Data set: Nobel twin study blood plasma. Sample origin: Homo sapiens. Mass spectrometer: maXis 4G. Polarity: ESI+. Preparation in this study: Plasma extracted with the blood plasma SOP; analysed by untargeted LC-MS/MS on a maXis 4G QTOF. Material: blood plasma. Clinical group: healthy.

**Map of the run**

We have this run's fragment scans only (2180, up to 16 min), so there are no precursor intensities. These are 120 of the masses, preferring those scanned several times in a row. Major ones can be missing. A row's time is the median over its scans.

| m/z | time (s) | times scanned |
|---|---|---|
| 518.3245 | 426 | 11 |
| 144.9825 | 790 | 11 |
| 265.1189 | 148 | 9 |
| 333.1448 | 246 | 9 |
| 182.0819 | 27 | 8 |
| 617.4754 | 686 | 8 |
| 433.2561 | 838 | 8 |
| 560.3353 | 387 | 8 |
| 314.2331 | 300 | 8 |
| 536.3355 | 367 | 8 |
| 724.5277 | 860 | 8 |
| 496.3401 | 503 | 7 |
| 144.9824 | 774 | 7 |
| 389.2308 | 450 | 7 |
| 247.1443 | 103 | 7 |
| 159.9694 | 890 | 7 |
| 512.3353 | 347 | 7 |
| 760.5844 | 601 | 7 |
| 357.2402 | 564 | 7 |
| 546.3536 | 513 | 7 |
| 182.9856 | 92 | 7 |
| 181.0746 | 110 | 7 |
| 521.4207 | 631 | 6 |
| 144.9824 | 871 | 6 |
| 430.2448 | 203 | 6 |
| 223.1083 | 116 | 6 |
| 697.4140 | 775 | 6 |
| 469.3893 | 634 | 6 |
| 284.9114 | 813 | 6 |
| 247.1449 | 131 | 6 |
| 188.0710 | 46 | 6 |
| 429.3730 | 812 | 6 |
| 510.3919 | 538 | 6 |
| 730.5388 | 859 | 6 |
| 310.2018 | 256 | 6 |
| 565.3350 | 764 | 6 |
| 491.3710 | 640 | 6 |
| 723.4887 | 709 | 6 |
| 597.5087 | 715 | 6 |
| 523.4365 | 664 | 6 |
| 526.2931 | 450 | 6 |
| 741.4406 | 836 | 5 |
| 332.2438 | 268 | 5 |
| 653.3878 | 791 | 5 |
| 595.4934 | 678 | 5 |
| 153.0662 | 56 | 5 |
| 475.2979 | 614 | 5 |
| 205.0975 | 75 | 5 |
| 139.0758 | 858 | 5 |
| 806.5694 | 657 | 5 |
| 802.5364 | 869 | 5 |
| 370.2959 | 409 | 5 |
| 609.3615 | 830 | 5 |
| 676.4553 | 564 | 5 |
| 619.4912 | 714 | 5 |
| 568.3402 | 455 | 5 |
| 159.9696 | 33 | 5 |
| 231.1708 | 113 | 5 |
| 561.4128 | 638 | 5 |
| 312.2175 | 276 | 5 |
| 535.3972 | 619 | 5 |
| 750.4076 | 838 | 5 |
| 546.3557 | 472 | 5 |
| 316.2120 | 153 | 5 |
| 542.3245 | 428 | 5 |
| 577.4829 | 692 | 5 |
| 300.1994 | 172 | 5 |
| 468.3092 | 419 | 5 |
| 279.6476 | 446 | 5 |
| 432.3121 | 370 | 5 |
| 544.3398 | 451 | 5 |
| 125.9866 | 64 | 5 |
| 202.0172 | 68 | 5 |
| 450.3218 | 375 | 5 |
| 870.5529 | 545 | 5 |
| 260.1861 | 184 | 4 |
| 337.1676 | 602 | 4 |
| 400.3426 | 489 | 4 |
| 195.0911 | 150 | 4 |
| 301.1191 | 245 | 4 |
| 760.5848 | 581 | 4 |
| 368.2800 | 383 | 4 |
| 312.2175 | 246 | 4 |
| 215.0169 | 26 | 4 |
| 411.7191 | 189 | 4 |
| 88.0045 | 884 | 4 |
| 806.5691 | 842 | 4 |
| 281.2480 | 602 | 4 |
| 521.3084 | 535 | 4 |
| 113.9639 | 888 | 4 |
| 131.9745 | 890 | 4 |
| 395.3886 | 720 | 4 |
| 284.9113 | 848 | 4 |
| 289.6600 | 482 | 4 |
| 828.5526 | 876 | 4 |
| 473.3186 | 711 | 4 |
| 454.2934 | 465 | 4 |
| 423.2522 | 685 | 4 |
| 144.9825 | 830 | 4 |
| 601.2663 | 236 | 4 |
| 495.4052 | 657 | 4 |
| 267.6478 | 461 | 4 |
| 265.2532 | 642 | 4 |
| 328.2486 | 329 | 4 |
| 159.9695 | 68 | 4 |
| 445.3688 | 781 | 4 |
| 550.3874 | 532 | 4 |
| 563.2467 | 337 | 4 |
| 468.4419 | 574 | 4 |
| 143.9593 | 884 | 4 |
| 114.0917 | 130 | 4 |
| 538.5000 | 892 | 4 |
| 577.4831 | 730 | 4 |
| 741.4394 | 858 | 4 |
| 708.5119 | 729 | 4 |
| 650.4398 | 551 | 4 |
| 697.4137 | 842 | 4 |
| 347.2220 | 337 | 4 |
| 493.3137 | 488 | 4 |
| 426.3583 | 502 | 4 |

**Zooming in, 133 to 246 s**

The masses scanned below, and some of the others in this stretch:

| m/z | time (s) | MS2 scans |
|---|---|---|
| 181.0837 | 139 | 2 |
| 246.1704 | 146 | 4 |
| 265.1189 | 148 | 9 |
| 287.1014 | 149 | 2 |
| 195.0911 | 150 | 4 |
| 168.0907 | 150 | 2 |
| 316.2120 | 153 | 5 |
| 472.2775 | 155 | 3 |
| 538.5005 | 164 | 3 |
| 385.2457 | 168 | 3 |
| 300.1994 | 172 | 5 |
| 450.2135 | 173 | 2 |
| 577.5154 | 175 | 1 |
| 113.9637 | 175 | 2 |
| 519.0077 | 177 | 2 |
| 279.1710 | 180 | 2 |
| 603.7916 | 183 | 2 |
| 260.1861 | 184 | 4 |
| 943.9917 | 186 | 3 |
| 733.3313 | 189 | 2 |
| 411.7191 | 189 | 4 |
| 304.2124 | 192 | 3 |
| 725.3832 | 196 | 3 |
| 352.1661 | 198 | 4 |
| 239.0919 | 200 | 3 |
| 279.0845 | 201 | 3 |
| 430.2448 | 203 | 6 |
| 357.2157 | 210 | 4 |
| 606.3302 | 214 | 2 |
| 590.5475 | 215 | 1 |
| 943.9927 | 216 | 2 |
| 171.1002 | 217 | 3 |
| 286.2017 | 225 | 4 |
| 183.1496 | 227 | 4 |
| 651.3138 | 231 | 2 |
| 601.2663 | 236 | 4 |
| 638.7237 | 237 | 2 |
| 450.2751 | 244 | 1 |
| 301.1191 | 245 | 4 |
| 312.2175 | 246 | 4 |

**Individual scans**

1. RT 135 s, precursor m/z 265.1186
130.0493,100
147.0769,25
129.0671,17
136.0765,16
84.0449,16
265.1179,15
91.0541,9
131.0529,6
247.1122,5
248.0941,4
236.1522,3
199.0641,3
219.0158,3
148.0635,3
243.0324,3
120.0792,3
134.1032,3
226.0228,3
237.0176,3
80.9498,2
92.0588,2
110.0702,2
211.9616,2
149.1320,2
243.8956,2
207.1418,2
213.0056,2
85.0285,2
Best structure, with high confidence: Phenylacetylglutamine, NC(=O)CCC(NC(=O)Cc1ccccc1)C(=O)O (C13H16N2O4, [M+H]+). (p = 0.92).
Possible structures for C13H16N2O4 [M+H]+ (probability): Phenylacetylglutamine, NC(=O)CCC(NC(=O)Cc1ccccc1)C(=O)O 92%; none of these 8%
Peak formulas, by exact mass: 84.0449 = C4H6NO+; 91.0541 = C7H7+ benzyl/tropylium; 130.0493 = C5H8NO3+; 136.0765 = C8H10NO+; 147.0769 = C5H11N2O3+; 265.1179 = C13H17N2O4+ precursor

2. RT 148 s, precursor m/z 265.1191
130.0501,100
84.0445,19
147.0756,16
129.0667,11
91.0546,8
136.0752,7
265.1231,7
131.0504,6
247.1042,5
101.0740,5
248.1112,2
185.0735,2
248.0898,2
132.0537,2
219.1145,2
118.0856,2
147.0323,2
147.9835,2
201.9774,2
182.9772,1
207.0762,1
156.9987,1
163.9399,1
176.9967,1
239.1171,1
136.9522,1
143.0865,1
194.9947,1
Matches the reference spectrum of Phenylacetylglutamine. Formula C13H16N2O4, ion [M+H]+, structure NC(=O)CCC(NC(=O)Cc1ccccc1)C(=O)O.
Peak formulas, by exact mass: 84.0445 = C4H6NO+; 91.0546 = C7H7+ benzyl/tropylium; 129.0667 = C5H9N2O2+; 130.0501 = C5H8NO3+; 131.0504 = C9H7O+; 136.0752 = C8H10NO+

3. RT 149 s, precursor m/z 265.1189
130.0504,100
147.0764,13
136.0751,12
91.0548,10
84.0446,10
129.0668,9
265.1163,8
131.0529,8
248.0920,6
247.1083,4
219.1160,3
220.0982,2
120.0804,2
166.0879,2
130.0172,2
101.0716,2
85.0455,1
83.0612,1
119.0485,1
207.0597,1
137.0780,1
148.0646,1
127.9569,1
C13H16N2O4, seen as [M+H]+. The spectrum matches Phenylacetylglutamine, NC(=O)CCC(NC(=O)Cc1ccccc1)C(=O)O (MSI level 2).
Peak formulas, by exact mass: 83.0612 = C4H7N2+; 84.0446 = C4H6NO+; 91.0548 = C7H7+ benzyl/tropylium; 101.0716 = C4H9N2O+; 129.0668 = C5H9N2O2+; 130.0504 = C5H8NO3+; 136.0751 = C8H10NO+; 147.0764 = C5H11N2O3+; 220.0982 = C12H14NO3+ (CH3NO lost); 247.1083 = C13H15N2O3+ (H2O lost); 248.0920 = C13H14NO4+ (NH3 lost); 265.1163 = C13H17N2O4+ precursor

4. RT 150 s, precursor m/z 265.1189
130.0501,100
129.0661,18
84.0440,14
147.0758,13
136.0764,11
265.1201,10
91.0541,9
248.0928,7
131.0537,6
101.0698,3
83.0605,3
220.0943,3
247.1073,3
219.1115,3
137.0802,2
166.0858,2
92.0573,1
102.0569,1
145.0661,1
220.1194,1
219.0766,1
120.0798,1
Phenylacetylglutamine, C13H16N2O4, [M+H]+, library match (level 2). SMILES NC(=O)CCC(NC(=O)Cc1ccccc1)C(=O)O.
Peak formulas, by exact mass: 83.0605 = C4H7N2+; 84.0440 = C4H6NO+; 91.0541 = C7H7+ benzyl/tropylium; 129.0661 = C5H9N2O2+; 130.0501 = C5H8NO3+; 136.0764 = C8H10NO+; 147.0758 = C5H11N2O3+; 247.1073 = C13H15N2O3+ (H2O lost); 248.0928 = C13H14NO4+ (NH3 lost); 265.1201 = C13H17N2O4+ precursor

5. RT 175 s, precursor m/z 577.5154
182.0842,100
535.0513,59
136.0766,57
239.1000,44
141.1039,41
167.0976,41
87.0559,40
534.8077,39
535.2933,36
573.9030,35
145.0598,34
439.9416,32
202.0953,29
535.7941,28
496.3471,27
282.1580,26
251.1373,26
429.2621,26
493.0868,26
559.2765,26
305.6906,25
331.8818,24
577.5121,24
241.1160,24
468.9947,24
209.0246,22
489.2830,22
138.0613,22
Low-mass fragments fit 136.0766 C8H10NO+, 87.0559 C3H7N2O+. Possible markers: 136.0766 (tyrosine immonium). Formula: undetermined. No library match.

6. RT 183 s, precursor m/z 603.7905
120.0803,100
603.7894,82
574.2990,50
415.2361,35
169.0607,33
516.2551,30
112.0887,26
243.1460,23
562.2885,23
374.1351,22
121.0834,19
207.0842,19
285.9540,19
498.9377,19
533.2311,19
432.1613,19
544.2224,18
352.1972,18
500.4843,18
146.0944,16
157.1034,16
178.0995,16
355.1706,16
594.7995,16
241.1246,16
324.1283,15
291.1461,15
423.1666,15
Low-mass fragments fit 169.0607 C7H9N2O3+, 120.0803 C8H10N+. Possible markers: 120.0803 (phenylalanine immonium). Formula: undetermined. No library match.

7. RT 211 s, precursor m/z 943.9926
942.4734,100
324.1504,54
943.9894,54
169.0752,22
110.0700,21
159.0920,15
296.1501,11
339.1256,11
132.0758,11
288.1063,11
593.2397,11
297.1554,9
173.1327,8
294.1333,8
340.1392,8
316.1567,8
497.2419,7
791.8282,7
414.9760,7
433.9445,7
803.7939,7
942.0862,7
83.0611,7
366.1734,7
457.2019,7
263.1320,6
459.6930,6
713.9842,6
Low-mass fragments fit 173.1327 C13H17+, 159.0920 C10H11N2+, 83.0611 C4H7N2+. Possible markers: 159.0920 (tryptophan immonium). Formula: undetermined. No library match.

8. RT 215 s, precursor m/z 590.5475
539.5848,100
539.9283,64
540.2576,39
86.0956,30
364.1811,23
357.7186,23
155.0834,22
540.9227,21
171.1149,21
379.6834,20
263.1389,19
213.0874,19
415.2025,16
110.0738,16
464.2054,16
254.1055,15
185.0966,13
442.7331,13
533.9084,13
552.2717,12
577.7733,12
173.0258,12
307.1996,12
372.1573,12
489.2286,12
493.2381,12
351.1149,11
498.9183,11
Formula: undetermined. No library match.

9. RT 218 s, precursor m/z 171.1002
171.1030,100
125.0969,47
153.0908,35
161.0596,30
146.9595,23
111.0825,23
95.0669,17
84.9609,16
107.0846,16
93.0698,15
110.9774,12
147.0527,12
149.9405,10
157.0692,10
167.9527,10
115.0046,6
Precursor loses H2O to 153.0908, CH2O2 + H2O to 107.0846. Low-mass fragments fit 93.0698 C7H9+. Formula: undetermined. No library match.

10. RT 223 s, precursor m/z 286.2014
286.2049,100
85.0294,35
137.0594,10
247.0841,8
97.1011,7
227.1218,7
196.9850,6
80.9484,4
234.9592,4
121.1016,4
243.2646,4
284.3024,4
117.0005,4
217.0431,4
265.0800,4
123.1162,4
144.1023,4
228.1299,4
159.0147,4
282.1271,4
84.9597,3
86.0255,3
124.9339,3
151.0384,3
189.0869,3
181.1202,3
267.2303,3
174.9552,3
Low-mass fragments fit 144.1023 C7H14NO2+, 121.1016 C9H13+, 97.1011 C7H13+. Formula: undetermined. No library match.

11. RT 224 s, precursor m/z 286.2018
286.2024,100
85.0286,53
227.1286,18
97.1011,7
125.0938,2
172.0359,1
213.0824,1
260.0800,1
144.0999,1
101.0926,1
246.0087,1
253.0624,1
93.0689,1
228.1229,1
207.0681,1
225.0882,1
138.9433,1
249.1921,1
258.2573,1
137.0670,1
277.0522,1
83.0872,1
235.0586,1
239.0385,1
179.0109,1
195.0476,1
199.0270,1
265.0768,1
The ion is C15H28NO4+. This scan alone may not settle the call. (p = 0.97).
Peak formulas, by exact mass: 85.0286 = C4H5O2+; 97.1011 = C7H13+; 227.1286 = C12H19O4+ (C3H9N lost); 286.2024 = C15H28NO4+ precursor

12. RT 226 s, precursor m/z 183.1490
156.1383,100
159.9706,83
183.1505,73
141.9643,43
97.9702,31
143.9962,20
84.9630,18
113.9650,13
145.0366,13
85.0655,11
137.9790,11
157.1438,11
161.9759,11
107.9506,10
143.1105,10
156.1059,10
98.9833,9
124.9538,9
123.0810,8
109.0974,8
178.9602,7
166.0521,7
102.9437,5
The ion is C10H19N2O+. This scan alone may not settle the call. Much of the strong signal is not assigned to this ion.

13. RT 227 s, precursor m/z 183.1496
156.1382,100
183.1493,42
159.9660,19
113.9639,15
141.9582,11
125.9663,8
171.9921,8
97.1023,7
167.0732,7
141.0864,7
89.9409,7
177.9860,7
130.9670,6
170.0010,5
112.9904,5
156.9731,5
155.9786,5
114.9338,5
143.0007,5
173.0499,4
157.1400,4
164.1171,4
Likely formula C10H18N2O ([M+H]+, ion C10H19N2O+). This scan alone may not settle the call. (p = 0.92).
Peak formulas, by exact mass: 97.1023 = C7H13+ (C3H6N2O lost); 156.1382 = C9H18NO+ (HCN lost); 183.1493 = C10H19N2O+ precursor

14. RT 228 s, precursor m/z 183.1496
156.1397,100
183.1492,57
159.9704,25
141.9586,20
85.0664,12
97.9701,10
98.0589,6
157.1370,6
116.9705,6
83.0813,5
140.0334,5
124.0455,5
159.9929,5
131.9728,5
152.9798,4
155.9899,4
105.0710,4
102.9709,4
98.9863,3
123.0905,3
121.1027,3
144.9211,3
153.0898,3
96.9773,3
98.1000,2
The ion is C10H19N2O+. This scan alone may not settle the call.

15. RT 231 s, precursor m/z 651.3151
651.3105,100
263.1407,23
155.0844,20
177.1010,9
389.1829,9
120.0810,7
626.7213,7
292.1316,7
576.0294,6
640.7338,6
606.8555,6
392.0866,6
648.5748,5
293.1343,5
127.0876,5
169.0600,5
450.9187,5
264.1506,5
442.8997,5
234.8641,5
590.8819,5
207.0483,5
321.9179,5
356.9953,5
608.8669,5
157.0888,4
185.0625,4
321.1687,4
Low-mass fragments fit 127.0876 C6H11N2O+, 120.0810 C8H10N+. Possible markers: 120.0810 (phenylalanine immonium). Formula: undetermined. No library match.

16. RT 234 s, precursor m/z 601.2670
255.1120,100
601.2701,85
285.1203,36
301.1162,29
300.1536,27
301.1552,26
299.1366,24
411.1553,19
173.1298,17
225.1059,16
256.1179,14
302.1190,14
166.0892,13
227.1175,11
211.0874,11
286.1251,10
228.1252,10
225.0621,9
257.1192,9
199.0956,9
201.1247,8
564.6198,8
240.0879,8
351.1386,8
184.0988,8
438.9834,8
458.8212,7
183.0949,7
Best ion formula, uncertain: C33H37N4O7+. (p = 0.56). Class: Tetrapyrroles and derivatives.
Peak formulas, by exact mass: 201.1247 = C9H17N2O3+; 211.0874 = C13H11N2O+; 225.0621 = C8H9N4O4+; 227.1175 = C14H15N2O+; 240.0879 = C11H14NO5+; 255.1120 = C15H15N2O2+; 285.1203 = C11H17N4O5+; 301.1552 = C17H21N2O3+; 351.1386 = C25H19O2+; 411.1553 = C22H23N2O6+; 601.2701 = C33H37N4O7+ precursor

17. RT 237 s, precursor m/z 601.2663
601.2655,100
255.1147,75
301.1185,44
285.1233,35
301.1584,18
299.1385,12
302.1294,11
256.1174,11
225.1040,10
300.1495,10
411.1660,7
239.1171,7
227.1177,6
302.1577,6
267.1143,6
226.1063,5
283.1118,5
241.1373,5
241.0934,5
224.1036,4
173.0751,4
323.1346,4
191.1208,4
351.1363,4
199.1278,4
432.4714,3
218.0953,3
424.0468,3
Likely formula C33H36N4O7 ([M+H]+, ion C33H37N4O7+). (p = 0.93). Class: Tetrapyrroles and derivatives.
Peak formulas, by exact mass: 224.1036 = C10H14N3O3+; 227.1177 = C14H15N2O+; 241.0934 = C9H13N4O4+; 267.1143 = C16H15N2O2+; 283.1118 = C21H15O+; 285.1233 = C16H17N2O3+; 299.1385 = C17H19N2O3+; 300.1495 = C20H18N3+; 301.1185 = C16H17N2O4+; 301.1584 = C22H21O+; 302.1294 = C19H16N3O+; 323.1346 = C14H19N4O5+; 351.1363 = C20H19N2O4+; 411.1660 = C21H23N4O5+; 601.2655 = C33H37N4O7+ precursor

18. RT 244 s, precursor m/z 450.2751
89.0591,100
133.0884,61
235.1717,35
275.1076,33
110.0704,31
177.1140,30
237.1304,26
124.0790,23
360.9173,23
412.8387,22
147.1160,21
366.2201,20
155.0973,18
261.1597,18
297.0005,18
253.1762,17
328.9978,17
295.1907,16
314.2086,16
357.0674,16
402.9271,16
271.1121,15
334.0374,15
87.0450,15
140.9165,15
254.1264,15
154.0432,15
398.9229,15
Low-mass fragments fit 89.0591 C4H9O2+, 87.0450 C4H7O2+. Possible markers: 89.0591 (polyethylene glycol unit). Formula: undetermined. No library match.

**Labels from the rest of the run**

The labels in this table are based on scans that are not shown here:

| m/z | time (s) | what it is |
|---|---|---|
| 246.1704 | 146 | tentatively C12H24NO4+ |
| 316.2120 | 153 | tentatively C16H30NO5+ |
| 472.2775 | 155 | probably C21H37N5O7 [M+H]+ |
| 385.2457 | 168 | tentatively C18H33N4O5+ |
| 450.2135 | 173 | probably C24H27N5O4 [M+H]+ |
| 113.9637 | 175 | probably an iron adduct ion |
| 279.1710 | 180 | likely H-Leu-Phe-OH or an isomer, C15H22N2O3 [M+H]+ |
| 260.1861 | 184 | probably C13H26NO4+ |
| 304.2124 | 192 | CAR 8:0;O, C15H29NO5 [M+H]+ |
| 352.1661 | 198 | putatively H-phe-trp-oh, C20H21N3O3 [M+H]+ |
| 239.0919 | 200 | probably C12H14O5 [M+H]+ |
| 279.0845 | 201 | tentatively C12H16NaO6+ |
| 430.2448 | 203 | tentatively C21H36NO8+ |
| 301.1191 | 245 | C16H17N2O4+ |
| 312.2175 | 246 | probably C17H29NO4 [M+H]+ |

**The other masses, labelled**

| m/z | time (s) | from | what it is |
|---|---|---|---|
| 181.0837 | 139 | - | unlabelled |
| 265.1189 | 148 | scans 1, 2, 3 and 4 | Phenylacetylglutamine, C13H16N2O4 [M+H]+ |
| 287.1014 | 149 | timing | probably [M+Na]+ of the molecule that gives 265.1189 (Phenylacetylglutamine) |
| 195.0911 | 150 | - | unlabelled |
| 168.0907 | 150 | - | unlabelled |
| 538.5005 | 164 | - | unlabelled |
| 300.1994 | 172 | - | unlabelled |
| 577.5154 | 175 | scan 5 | unlabelled |
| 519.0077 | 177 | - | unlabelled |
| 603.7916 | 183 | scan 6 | unlabelled |
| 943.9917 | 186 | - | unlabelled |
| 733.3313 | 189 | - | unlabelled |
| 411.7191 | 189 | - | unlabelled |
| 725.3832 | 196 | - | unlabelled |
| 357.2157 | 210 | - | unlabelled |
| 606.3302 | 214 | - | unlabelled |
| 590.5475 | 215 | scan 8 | unlabelled |
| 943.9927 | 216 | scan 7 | unlabelled |
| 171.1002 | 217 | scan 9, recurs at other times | unlabelled (perhaps background, or a peak's tail) |
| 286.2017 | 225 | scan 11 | probably C15H28NO4+ |
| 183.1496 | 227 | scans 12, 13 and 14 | probably C10H18N2O [M+H]+ |
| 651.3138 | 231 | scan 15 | unlabelled |
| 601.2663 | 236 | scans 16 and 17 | probably C33H36N4O7 [M+H]+ |
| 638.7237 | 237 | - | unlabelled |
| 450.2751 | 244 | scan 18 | unlabelled |

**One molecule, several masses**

- At 148 s, 2 masses probably come from one molecule, Phenylacetylglutamine (C13H16N2O4): 265.1189 [M+H]+ and 287.1014 [M+Na]+.